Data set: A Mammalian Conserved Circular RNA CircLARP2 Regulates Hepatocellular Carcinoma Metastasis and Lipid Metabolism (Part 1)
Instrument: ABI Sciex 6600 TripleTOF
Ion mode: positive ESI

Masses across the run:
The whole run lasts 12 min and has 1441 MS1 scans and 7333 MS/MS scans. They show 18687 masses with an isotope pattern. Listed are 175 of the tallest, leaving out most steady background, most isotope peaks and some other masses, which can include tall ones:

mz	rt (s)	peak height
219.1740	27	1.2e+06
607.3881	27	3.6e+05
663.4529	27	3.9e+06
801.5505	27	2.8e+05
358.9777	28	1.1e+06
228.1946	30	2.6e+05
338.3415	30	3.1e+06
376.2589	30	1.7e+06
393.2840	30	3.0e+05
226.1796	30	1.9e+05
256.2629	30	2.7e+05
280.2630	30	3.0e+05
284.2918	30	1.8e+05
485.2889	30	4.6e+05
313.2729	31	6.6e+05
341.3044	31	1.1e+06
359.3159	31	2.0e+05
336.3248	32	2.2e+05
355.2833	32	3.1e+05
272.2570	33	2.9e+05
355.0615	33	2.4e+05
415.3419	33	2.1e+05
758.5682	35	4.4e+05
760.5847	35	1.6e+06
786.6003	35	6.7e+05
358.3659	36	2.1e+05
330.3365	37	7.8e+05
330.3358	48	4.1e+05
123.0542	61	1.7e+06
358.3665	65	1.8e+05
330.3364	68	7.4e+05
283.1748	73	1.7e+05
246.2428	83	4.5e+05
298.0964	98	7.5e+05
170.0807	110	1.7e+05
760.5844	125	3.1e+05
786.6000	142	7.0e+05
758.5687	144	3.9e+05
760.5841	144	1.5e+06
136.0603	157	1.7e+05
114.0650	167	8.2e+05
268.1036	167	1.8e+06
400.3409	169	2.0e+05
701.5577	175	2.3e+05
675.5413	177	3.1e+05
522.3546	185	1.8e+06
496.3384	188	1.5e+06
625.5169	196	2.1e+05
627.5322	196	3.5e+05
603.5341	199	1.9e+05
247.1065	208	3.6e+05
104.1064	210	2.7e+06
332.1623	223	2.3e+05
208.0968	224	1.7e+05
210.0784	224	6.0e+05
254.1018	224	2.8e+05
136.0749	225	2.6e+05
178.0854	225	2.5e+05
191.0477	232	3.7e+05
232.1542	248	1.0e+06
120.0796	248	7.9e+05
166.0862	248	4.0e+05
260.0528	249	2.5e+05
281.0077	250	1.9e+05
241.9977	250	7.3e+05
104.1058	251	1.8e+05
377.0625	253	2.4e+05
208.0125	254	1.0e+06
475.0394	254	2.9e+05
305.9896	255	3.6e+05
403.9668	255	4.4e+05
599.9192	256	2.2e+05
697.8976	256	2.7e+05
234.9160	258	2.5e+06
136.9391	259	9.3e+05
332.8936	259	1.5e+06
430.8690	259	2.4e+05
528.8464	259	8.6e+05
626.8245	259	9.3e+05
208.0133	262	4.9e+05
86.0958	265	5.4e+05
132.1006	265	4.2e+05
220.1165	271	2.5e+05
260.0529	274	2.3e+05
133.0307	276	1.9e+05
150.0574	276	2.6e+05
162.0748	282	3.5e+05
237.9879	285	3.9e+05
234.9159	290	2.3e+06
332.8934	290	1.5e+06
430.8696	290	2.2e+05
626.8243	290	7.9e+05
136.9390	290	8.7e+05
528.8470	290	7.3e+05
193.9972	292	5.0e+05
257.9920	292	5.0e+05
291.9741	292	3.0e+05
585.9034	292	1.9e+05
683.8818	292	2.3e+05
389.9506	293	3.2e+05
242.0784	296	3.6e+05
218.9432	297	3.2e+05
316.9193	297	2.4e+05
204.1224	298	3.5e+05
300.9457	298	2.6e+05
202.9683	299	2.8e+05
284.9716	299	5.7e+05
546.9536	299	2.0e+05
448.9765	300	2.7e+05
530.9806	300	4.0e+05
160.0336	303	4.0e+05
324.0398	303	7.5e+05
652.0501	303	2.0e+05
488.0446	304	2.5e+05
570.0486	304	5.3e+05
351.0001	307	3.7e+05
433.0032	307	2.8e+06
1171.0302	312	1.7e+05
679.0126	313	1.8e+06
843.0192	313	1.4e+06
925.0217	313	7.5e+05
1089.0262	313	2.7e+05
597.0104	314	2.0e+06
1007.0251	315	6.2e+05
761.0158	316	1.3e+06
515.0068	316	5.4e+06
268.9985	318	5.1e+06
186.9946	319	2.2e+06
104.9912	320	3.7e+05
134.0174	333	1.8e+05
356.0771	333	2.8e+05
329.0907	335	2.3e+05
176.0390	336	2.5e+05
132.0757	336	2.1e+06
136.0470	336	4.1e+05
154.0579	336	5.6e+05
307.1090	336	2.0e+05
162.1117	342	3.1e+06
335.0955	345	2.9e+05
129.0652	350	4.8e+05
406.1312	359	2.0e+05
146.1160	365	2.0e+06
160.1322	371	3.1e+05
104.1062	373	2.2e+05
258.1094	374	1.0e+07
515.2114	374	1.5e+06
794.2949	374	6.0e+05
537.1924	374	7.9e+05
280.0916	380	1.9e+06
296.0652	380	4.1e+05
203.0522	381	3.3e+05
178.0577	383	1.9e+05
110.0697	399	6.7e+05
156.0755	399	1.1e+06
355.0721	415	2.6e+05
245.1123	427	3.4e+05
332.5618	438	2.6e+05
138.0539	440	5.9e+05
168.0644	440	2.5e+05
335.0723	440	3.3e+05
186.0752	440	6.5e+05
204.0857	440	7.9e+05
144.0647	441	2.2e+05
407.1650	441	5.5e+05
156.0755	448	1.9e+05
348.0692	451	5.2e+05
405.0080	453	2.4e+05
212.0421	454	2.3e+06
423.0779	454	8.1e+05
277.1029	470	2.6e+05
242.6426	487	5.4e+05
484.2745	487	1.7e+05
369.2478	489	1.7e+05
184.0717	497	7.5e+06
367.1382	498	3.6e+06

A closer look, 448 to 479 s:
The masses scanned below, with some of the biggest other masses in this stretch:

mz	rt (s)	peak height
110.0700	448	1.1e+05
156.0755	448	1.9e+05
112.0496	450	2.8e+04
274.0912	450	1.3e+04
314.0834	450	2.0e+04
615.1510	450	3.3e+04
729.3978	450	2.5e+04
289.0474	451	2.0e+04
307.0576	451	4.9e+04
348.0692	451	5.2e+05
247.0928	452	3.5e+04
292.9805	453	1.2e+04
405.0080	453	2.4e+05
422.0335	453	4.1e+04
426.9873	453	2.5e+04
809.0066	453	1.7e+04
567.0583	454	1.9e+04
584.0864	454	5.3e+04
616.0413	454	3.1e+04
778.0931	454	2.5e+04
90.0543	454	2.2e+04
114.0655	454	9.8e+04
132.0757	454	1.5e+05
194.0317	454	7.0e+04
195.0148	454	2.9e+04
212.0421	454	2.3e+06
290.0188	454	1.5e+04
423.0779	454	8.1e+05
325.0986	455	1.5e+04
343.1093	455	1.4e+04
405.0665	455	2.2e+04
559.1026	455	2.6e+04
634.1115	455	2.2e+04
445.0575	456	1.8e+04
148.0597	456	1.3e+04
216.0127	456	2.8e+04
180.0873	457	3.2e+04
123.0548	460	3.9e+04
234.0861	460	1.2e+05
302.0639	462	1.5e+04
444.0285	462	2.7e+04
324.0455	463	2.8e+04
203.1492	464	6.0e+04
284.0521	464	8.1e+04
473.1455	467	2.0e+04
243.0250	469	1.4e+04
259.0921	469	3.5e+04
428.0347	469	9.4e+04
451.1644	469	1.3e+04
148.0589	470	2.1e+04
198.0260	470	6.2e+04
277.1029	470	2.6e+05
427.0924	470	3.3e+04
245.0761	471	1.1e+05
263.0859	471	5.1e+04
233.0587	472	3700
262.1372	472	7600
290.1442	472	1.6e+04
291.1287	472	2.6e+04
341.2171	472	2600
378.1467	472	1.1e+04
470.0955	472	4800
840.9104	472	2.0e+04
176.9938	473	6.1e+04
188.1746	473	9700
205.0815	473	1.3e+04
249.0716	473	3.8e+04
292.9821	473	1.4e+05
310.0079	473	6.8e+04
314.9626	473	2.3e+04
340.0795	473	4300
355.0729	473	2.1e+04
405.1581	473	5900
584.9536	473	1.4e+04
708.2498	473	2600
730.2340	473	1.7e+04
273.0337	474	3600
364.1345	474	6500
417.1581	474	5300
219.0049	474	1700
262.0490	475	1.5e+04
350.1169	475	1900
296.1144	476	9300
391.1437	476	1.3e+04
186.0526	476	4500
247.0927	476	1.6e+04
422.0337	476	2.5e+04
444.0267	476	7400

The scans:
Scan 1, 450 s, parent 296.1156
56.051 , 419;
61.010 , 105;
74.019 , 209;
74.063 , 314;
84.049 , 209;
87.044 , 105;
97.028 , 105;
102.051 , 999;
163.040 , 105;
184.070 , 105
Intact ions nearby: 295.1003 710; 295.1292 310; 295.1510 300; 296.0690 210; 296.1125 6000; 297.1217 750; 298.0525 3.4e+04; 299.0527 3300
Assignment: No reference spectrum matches. Formula: undetermined. By mass alone: 87.044 C4H7O2+, 56.051 C3H6N+.

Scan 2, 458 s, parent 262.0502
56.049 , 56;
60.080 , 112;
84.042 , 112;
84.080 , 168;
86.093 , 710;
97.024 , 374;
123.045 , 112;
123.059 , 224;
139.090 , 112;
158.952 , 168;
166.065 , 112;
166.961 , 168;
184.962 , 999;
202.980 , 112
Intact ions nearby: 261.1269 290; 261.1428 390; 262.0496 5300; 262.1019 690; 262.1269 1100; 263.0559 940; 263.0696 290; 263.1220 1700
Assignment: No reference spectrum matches. Formula: undetermined. By mass alone: 84.080 C5H10N+, 60.080 C3H10N+, 56.049 C3H6N+. Possible markers: 84.080 (lysine or pipecolate immonium).

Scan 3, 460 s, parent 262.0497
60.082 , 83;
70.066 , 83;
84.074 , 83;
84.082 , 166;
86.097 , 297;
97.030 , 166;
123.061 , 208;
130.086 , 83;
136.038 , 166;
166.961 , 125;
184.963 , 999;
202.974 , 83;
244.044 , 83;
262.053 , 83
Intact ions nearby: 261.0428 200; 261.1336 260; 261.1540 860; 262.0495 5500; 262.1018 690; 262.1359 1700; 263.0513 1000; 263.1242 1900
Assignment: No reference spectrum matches. Formula: undetermined. By mass alone: 97.030 C5H5O2+, 86.097 C5H12N+, 84.082 C5H10N+, 70.066 C4H8N+, 60.082 C3H10N+. Possible markers: 86.097 (leucine or isoleucine immonium), 84.082 (lysine or pipecolate immonium).

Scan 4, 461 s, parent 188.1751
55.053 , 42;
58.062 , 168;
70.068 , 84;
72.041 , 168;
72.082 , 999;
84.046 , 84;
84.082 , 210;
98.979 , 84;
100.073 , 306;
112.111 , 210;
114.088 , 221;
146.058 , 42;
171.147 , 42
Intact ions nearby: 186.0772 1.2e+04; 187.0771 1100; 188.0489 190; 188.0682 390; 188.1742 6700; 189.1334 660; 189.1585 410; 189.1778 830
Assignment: Tentatively N1-Acetylspermidine, CC(=O)NCCCNCCCCN (C9H21N3O, [M+H]+). This scan alone may not settle the call. Estimated probability 0.57.
Structure candidates for C9H21N3O [M+H]+, most likely first: N1-Acetylspermidine, CC(=O)NCCCNCCCCN: 57%; N8-Acetylspermidine, CC(=O)NCCCCNCCCN: 3%; none of these: 40%

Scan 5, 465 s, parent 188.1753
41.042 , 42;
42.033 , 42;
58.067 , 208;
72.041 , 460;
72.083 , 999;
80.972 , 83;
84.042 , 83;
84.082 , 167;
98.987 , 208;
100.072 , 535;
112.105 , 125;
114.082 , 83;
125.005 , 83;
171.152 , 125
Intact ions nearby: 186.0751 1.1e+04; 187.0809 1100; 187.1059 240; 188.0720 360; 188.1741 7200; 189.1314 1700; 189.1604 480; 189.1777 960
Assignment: Composition C9H22N3O+; not identified further. This scan alone may not settle the call. Much of the strong signal is not assigned to this ion.

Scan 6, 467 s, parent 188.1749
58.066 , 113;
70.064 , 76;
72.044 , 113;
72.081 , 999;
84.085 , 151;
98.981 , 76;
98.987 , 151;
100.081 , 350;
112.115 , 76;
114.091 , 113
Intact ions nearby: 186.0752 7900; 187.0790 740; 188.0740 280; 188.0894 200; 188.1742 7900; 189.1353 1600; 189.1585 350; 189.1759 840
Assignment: Tentatively N1-Acetylspermidine, CC(=O)NCCCNCCCCN or a related isomer (C9H21N3O, [M+H]+). Estimated probability 0.51.
Structure candidates for C9H21N3O [M+H]+, most likely first: N1-Acetylspermidine, CC(=O)NCCCNCCCCN: 24%; N8-Acetylspermidine, CC(=O)NCCCCNCCCN: 4%; none of these: 72%

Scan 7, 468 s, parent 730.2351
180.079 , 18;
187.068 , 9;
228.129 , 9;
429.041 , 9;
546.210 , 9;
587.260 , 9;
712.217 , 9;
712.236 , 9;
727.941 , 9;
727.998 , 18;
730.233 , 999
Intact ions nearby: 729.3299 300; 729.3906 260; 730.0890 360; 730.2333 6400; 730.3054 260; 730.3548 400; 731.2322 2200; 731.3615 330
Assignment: Best ion formula, uncertain: C26H45NNaO21+. This scan alone may not settle the call.

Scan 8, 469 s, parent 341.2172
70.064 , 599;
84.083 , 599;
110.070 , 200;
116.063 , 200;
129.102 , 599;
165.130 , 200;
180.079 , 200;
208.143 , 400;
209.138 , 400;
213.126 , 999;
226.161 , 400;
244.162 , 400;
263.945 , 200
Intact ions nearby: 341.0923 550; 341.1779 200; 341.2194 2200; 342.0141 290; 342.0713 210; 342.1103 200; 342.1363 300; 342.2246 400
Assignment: Best ion formula, uncertain: C16H29N4O4+. Estimated probability 0.88.
Structure candidates for C16H28N4O4 [M+H]+, most likely first: Lys-Pro-Pro, NCCCCC(N)C(=O)N1CCCC1C(=O)N1CCCC1C(=O)O: 29%; prolylprolyllysine, NCCCCC(NC(=O)C1CCCN1C(=O)C1CCCN1)C(=O)O: 12%; Pro-Lys-Pro, NCCCCC(NC(=O)C1CCCN1)C(=O)N1CCCC1C(=O)O: 6%; none of these: 53%

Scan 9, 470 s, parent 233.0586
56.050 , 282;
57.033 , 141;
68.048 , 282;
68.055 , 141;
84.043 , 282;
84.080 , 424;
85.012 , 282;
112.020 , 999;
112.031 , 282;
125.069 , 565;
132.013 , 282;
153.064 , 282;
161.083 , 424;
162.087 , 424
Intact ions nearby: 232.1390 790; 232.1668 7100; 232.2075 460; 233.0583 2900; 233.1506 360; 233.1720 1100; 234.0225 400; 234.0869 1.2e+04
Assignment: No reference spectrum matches. Formula: undetermined. By mass alone: 84.080 C5H10N+, 57.033 C3H5O+, 56.050 C3H6N+. Possible markers: 84.080 (lysine or pipecolate immonium).

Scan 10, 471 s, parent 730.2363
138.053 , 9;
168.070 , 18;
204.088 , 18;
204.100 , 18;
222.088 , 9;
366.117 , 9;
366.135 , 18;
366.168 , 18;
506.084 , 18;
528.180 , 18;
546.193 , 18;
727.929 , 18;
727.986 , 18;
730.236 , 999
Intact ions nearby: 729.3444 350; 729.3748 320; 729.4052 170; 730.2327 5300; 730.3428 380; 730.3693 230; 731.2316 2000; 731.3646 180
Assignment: Best ion formula, uncertain: C26H45NNaO21+. Estimated probability 0.55.
Structure candidates for C26H45NO21 [M+Na]+, most likely first: CC(=O)NC(C=O)C(O)C(OC1OC(CO)C(O)C(OC2OC(CO)C(O)C(O)C2OC2OC(CO)C(O)C(O)C2O)C1O)C(O)CO: 4%; CC(=O)NC1C(OC2C(O)C(CO)OC(OC3C(O)C(CO)OC(OC4C(CO)OC(O)C(O)C4O)C3O)C2O)OC(CO)C(O)C1O: 4%; beta-GalpNAc-(1->3)-Galp-(1->4)-Galp-(1->4)-Glcp, CC(=O)NC1C(OC2C(O)C(CO)OC(OC3C(CO)OC(OC4C(CO)OC(O)C(O)C4O)C(O)C3O)C2O)OC(CO)C(O)C1O: 3%; Man3GlcNAc, CC(=O)NC1C(O)OC(CO)C(OC2OC(COC3OC(CO)C(O)C(O)C3O)C(O)C(OC3OC(CO)C(O)C(O)C3O)C2O)C1O: 3%; beta-GalpNAc-(1->3)-Galp-(1->3)-Galp-(1->3)-Glcp, CC(=O)NC1C(OC2C(O)C(CO)OC(OC3C(O)C(CO)OC(OC4C(O)C(O)OC(CO)C4O)C3O)C2O)OC(CO)C(O)C1O: 3%; none of these: 83%

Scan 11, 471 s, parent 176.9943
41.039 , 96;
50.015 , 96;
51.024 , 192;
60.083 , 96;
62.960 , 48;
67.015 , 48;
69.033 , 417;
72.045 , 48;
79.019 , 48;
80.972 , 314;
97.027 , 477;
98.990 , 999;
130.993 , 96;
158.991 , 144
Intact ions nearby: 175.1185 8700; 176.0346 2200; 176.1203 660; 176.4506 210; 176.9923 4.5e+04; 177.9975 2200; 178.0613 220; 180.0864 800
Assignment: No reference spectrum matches. Formula: undetermined. By mass alone: 51.024 C4H3+, 41.039 C3H5+.

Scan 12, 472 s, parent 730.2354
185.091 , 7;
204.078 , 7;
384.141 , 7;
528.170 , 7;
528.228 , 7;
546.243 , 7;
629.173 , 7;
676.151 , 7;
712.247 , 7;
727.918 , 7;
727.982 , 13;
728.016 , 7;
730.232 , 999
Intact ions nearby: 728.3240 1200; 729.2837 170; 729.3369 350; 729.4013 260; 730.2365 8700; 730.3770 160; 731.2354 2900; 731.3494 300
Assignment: Best ion formula, uncertain: C26H45NNaO21+. This scan alone may not settle the call.

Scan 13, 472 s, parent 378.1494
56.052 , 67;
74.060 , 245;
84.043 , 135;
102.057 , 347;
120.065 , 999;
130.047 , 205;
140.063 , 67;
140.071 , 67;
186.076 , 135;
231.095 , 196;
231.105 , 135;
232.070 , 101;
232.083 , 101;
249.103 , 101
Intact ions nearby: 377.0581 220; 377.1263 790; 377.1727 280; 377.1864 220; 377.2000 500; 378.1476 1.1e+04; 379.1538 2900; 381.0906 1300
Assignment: Ion C14H24N3O9+, likely [M+H]+ of C14H23N3O9; structure open. Estimated probability 0.96.
Structure candidates for C14H23N3O9 [M+H]+, most likely first: CC(O)C(NC(=O)CCC(NC(=O)CCC(N)C(=O)O)C(=O)O)C(=O)O: 28%; none of these: 72%

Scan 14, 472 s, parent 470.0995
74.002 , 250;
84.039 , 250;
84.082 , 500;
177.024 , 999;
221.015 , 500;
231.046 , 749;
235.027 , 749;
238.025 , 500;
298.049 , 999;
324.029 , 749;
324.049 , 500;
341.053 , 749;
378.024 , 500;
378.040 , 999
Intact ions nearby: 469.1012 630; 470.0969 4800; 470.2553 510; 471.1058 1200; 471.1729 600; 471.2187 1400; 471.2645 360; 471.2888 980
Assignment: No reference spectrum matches. Formula: undetermined. By mass alone: 84.082 C5H10N+. Possible markers: 84.082 (lysine or pipecolate immonium).

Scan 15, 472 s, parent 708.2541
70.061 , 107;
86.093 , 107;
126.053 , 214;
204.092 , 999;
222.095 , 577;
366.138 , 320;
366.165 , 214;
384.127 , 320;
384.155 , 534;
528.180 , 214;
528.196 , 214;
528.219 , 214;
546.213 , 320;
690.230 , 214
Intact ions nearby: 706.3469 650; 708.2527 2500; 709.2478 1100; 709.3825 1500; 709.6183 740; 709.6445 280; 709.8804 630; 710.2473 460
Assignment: Best ion formula, uncertain: C26H46NO21+. Estimated probability 0.75.
Structure candidates for C26H45NO21 [M+H]+, most likely first: Glycan LNnT, CC(=O)NC1C(OC2C(O)C(CO)OC(OC3C(CO)OC(O)C(O)C3O)C2O)OC(CO)C(OC2OC(CO)C(O)C(O)C2O)C1O: 4%; CC(=O)NC1C(OC2C(CO)OC(OC3C(OC4C(O)OC(CO)C(O)C4O)OC(CO)C(O)C3O)C(O)C2O)OC(CO)C(O)C1O: 4%; CC(=O)NC1C(OC2C(O)OC(CO)C(O)C2O)OC(COC2OC(COC3OC(CO)C(O)C(O)C3O)C(O)C(O)C2O)C(O)C1O: 3%; none of these: 89%

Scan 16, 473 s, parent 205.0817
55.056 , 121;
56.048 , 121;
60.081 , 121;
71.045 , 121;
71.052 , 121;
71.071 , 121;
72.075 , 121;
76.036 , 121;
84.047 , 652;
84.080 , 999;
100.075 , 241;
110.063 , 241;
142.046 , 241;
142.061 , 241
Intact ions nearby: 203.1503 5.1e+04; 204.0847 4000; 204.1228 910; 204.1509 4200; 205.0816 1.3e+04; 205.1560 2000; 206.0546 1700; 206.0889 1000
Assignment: Best ion formula, uncertain: C7H13N2O5+. This spectrum alone may not be enough to confirm it.

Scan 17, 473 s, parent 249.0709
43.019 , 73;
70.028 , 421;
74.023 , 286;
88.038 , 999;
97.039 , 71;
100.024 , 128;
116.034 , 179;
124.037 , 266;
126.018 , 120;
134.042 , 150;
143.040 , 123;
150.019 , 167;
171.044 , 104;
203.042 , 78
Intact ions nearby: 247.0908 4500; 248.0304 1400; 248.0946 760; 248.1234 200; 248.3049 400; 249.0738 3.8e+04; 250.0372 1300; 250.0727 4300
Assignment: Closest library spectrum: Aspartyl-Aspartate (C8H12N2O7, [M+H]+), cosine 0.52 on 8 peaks; too weak to name it. Formula: undetermined. By mass alone: 126.018 C5H4NO3+, 116.034 C4H6NO3+, 88.038 C3H6NO2+, 74.023 C2H4NO2+, 70.028 C3H4NO+.

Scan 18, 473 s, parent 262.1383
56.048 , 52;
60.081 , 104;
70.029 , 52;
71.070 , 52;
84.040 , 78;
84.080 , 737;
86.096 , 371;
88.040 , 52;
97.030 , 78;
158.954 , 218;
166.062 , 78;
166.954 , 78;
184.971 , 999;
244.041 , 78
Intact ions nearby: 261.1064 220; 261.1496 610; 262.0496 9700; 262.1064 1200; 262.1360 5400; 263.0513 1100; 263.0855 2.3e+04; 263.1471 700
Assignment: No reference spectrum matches. Formula: undetermined. By mass alone: 86.096 C5H12N+, 84.080 C5H10N+, 70.029 C3H4NO+, 60.081 C3H10N+. Possible markers: 86.096 (leucine or isoleucine immonium), 84.080 (lysine or pipecolate immonium). The spectrum may be mixed.

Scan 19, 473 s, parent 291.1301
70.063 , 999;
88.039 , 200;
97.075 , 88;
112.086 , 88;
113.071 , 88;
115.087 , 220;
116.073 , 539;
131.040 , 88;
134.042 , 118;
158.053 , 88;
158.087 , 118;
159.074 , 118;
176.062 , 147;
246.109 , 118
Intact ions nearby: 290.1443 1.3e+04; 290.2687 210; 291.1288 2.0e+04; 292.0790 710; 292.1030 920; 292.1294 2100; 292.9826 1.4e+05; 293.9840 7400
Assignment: Best ion formula, uncertain: C10H19N4O6+. This scan alone may not settle the call.

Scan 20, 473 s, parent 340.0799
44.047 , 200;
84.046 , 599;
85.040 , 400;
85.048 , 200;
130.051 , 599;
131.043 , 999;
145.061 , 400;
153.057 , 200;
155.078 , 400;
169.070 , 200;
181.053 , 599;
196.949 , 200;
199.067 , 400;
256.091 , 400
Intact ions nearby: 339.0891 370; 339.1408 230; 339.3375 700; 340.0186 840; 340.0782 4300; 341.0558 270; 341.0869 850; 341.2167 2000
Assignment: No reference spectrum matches. Formula: undetermined. By mass alone: 85.040 C3H5N2O+, 84.046 C4H6NO+. Possible markers: 84.046 (glutamate or glutamine fragment).

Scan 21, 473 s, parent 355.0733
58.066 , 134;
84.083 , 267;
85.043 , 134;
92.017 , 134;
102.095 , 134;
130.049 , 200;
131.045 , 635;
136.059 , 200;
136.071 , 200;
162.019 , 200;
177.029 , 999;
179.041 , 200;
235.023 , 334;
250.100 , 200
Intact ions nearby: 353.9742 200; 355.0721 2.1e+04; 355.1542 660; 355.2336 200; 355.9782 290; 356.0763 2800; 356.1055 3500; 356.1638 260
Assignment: Best ion formula, uncertain: C10H19N4O6S2+. Estimated probability 0.70.
Structure candidates for C10H18N4O6S2 [M+H]+, most likely first: Cys-Gly disulfide, NC(CSSCC(N)C(=O)NCC(=O)O)C(=O)NCC(=O)O: 39%; NCC(=O)NC(CSSCC(NC(=O)CN)C(=O)O)C(=O)O: 15%; NCC(=O)NC(CSSCC(N)C(=O)NCC(=O)O)C(=O)O: 3%; none of these: 43%

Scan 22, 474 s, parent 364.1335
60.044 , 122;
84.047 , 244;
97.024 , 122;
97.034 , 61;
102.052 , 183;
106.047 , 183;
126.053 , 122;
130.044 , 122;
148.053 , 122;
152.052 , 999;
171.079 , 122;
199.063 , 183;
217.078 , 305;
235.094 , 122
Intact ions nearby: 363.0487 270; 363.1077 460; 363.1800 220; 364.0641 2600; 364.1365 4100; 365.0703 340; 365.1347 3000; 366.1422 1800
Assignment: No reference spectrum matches. Formula: undetermined. Mass differences fit C5H7NO3 to 235.094. By mass alone: 60.044 C2H6NO+.

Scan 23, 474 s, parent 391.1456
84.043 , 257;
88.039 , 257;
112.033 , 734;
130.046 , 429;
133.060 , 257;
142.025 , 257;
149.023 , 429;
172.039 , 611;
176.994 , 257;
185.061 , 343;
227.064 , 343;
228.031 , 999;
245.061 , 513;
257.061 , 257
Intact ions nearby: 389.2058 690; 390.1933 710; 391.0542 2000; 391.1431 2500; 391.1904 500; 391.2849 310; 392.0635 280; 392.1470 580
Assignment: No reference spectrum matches. Formula: undetermined. By mass alone: 88.039 C3H6NO2+. The spectrum may be mixed.

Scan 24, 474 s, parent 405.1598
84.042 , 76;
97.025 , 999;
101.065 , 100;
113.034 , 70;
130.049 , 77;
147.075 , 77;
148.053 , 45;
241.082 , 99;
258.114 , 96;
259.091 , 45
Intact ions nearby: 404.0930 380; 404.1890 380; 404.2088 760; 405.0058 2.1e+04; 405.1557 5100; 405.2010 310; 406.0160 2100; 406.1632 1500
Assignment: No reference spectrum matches. Formula: undetermined. By mass alone: 147.075 C5H11N2O3+, 113.034 C4H5N2O2+.

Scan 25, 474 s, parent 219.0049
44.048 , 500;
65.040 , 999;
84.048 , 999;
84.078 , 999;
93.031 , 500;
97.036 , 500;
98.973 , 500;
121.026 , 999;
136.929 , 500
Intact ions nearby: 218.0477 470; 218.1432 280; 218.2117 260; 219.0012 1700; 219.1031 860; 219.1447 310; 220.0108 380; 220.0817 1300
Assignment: Best ion formula, uncertain: C7H8O6P+. This spectrum alone may not be enough to confirm it. Much of the strong signal is not assigned to this ion.

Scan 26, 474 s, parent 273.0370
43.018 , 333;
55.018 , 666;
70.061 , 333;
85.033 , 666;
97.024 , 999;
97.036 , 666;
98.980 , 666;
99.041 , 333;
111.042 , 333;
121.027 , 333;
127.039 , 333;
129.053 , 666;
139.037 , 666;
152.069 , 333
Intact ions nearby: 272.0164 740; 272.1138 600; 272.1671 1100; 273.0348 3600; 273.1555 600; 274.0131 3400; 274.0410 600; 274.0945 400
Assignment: Composition C7H14O9P+; not identified further. Much of the strong signal is not assigned to this ion.

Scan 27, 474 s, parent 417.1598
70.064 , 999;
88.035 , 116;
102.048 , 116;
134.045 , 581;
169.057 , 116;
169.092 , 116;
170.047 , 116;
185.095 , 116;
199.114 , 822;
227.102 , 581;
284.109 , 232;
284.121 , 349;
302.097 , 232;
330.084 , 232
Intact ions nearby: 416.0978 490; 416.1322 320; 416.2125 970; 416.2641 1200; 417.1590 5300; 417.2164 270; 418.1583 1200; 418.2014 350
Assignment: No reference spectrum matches. Formula candidates: C20H25N4O4S+, score 0.13. By mass alone: 70.064 C4H8N+. Possible markers: 70.064 (proline immonium).

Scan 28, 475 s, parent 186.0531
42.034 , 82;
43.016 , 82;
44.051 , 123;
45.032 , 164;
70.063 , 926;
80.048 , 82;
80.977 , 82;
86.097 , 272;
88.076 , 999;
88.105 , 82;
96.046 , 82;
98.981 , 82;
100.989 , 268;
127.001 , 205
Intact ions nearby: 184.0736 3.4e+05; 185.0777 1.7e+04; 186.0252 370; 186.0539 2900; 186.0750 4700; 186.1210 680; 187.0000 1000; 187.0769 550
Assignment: Tentatively 2-(2-hydroxyethylamino)ethyl dihydrogen phosphate, O=P(O)(O)OCCNCCO (C4H12NO5P, [M+H]+). The spectrum may be mixed.

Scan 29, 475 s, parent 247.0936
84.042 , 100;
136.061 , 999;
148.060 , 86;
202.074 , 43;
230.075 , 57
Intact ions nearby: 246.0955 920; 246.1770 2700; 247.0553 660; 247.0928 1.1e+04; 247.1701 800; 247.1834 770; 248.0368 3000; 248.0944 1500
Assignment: Composition C10H11N6O2+; not identified further. This scan alone may not settle the call. Estimated probability 0.93.
Structure candidates for C10H10N6O2 [M+H]+, most likely first: Nc1ncnc2c1ncn2C1CCC(=O)NC1=O (in silico): 7%; O=C1CCC(C(=O)Nc2ncnc3nc[nH]c23)N1 (in silico): 5%; none of these: 88%

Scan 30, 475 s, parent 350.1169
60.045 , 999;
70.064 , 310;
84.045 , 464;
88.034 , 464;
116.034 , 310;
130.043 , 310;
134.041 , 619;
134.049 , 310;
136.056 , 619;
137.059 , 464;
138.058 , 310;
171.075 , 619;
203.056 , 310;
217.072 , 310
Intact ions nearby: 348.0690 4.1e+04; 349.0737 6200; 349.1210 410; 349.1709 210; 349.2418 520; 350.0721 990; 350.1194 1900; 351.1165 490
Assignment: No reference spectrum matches. Formula candidates: C16H20N3O4S+, score 0.71. Top candidate: [M+H]+ of C16H19N3O4S. By mass alone: 116.034 C4H6NO3+, 84.045 C4H6NO+, 70.064 C4H8N+, 60.045 C2H6NO+. Possible markers: 84.045 (glutamate or glutamine fragment), 70.064 (proline immonium).

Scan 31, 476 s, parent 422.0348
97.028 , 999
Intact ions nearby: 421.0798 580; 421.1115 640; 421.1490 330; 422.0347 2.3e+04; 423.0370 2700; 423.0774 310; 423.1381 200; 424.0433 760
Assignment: Likely Uridine 5'-diphosphate, O=c1ccn(C2OC(COP(=O)(O)OP(=O)(O)O)C(O)C2O)c(=O)[nH]1 (C9H14N2O12P2, [M+NH4]+). Estimated probability 0.88.
Structure candidates for C9H14N2O12P2 [M+NH4]+, most likely first: Uridine 5'-diphosphate, O=c1ccn(C2OC(COP(=O)(O)OP(=O)(O)O)C(O)C2O)c(=O)[nH]1: 88%; none of these: 12%

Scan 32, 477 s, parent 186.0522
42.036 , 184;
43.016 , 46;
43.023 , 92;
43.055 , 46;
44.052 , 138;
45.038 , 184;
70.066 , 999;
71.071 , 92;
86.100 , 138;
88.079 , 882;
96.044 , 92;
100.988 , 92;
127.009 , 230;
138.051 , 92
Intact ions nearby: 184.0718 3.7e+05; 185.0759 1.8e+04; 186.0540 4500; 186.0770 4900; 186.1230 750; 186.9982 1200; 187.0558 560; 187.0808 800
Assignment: Composition C4H13NO5P+; not identified further. This scan alone may not settle the call. Much of the strong signal is not assigned to this ion. The spectrum may be mixed.

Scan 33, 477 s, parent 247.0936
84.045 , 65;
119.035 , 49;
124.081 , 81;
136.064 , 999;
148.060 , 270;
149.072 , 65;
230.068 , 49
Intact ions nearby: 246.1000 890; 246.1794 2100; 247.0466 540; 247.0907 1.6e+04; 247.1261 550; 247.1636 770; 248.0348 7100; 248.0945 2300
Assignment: Composition C10H11N6O2+; not identified further. This scan alone may not settle the call. Estimated probability 0.93.
Structure candidates for C10H10N6O2 [M+H]+, most likely first: Nc1ncnc2c1ncn2C1CCC(=O)NC1=O (in silico): 7%; O=C1CCC(C(=O)Nc2ncnc3nc[nH]c23)N1 (in silico): 5%; none of these: 88%

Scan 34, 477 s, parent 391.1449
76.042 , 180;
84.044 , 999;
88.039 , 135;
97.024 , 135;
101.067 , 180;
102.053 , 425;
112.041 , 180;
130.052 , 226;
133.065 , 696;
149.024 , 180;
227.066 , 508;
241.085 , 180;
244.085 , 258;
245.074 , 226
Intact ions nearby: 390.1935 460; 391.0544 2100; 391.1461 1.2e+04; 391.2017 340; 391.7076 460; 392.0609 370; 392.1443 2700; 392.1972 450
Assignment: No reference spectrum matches. Formula: undetermined. By mass alone: 88.039 C3H6NO2+, 84.044 C4H6NO+. Possible markers: 84.044 (glutamate or glutamine fragment).

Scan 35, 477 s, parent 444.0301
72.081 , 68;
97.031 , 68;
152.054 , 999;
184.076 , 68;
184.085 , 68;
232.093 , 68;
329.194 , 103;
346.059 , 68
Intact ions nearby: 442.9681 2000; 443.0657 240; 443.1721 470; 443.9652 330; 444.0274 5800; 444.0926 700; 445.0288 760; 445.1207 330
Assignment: Tentatively Guanosine diphosphate, Nc1nc(=O)c2ncn(C3OC(COP(=O)(O)OP(=O)(O)O)C(O)C3O)c2[nH]1 (C10H15N5O11P2, [M+H]+). Estimated probability 0.67.
Structure candidates for C10H15N5O11P2 [M+H]+, most likely first: Guanosine diphosphate, Nc1nc(=O)c2ncn(C3OC(COP(=O)(O)OP(=O)(O)O)C(O)C3O)c2[nH]1: 67%; none of these: 33%

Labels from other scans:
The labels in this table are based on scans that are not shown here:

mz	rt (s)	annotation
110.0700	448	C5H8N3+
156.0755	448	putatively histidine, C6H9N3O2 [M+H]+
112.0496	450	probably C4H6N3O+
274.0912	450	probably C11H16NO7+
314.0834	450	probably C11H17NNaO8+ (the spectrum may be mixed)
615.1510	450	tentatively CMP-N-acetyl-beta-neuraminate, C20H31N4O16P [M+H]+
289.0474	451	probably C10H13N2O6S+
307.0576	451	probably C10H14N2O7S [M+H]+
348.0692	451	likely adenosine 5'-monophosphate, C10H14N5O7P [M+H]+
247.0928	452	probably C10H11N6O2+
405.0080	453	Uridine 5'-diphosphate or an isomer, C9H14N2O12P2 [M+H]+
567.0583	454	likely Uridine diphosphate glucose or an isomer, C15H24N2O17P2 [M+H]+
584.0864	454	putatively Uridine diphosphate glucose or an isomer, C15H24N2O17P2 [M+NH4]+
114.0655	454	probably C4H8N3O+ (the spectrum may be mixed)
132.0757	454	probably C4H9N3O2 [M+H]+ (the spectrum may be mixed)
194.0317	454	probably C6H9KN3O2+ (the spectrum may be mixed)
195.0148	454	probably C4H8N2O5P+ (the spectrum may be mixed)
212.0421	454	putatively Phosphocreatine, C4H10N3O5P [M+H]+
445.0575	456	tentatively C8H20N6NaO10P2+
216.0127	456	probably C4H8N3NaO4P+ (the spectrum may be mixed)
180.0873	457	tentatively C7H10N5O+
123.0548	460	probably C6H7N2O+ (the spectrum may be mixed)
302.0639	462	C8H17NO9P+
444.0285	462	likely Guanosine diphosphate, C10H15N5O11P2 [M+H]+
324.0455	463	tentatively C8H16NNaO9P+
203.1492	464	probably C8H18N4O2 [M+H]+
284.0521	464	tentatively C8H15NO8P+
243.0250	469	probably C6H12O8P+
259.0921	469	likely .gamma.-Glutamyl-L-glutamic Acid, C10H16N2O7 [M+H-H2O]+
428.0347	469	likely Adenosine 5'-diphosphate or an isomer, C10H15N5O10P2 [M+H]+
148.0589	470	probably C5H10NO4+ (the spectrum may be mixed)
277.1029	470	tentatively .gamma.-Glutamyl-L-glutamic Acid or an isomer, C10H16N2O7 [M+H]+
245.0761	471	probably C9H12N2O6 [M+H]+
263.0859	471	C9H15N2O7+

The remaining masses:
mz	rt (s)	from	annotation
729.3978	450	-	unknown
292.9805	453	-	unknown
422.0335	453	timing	probably [M+NH4]+ of the molecule that gives 405.0080 (Uridine 5'-diphosphate or an isomer)
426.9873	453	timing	probably [M+Na]+ of the molecule that gives 405.0080 (Uridine 5'-diphosphate or an isomer)
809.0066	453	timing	probably [2M+H]+ of the molecule that gives 405.0080 (Uridine 5'-diphosphate or an isomer)
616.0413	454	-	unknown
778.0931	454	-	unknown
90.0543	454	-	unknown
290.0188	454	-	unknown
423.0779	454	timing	probably [2M+H]+ of the molecule that gives 212.0421 (putatively Phosphocreatine)
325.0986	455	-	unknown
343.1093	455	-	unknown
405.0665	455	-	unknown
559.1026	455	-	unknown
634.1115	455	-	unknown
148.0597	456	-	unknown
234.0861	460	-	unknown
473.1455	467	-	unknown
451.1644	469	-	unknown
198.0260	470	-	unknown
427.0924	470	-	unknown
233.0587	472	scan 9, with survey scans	probably an isotope peak of 231.0607
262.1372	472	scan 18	unknown
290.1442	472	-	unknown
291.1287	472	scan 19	tentatively C10H19N4O6+
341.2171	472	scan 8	tentatively C16H29N4O4+
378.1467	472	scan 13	probably C14H23N3O9 [M+H]+
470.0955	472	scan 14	unknown
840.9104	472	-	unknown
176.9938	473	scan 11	unknown
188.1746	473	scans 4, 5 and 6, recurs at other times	tentatively N1-Acetylspermidine, C9H21N3O [M+H]+ (perhaps background, or a peak's tail)
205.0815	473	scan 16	tentatively C7H13N2O5+
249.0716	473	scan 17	unknown
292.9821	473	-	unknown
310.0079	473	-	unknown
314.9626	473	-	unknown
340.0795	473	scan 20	unknown
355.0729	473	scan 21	tentatively C10H19N4O6S2+
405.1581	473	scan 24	unknown
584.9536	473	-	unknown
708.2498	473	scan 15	tentatively C26H46NO21+
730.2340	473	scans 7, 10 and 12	tentatively C26H45NNaO21+
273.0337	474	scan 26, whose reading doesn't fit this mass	unknown
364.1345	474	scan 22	unknown
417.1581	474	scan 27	unknown
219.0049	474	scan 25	tentatively C7H8O6P+ (the spectrum may be mixed)
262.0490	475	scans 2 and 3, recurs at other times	unknown (perhaps background, or a peak's tail)
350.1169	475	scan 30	unknown
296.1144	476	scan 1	unknown
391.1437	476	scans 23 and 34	unknown
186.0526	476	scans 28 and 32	tentatively 2-(2-hydroxyethylamino)ethyl dihydrogen phosphate, C4H12NO5P [M+H]+ (the spectrum may be mixed)
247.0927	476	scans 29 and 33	probably C10H11N6O2+
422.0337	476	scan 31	likely Uridine 5'-diphosphate, C9H14N2O12P2 [M+NH4]+
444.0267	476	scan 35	tentatively Guanosine diphosphate, C10H15N5O11P2 [M+H]+

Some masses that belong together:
- At 453 s, 4 masses probably come from one molecule, Uridine 5'-diphosphate or an isomer (C9H14N2O12P2): 405.0080 [M+H]+, 426.9873 [M+Na]+, 422.0335 [M+NH4]+ and 809.0066 [2M+H]+.
- At 454 s, 2 masses probably come from one molecule, putatively Phosphocreatine (C4H10N3O5P): 212.0421 [M+H]+ and 423.0779 [2M+H]+.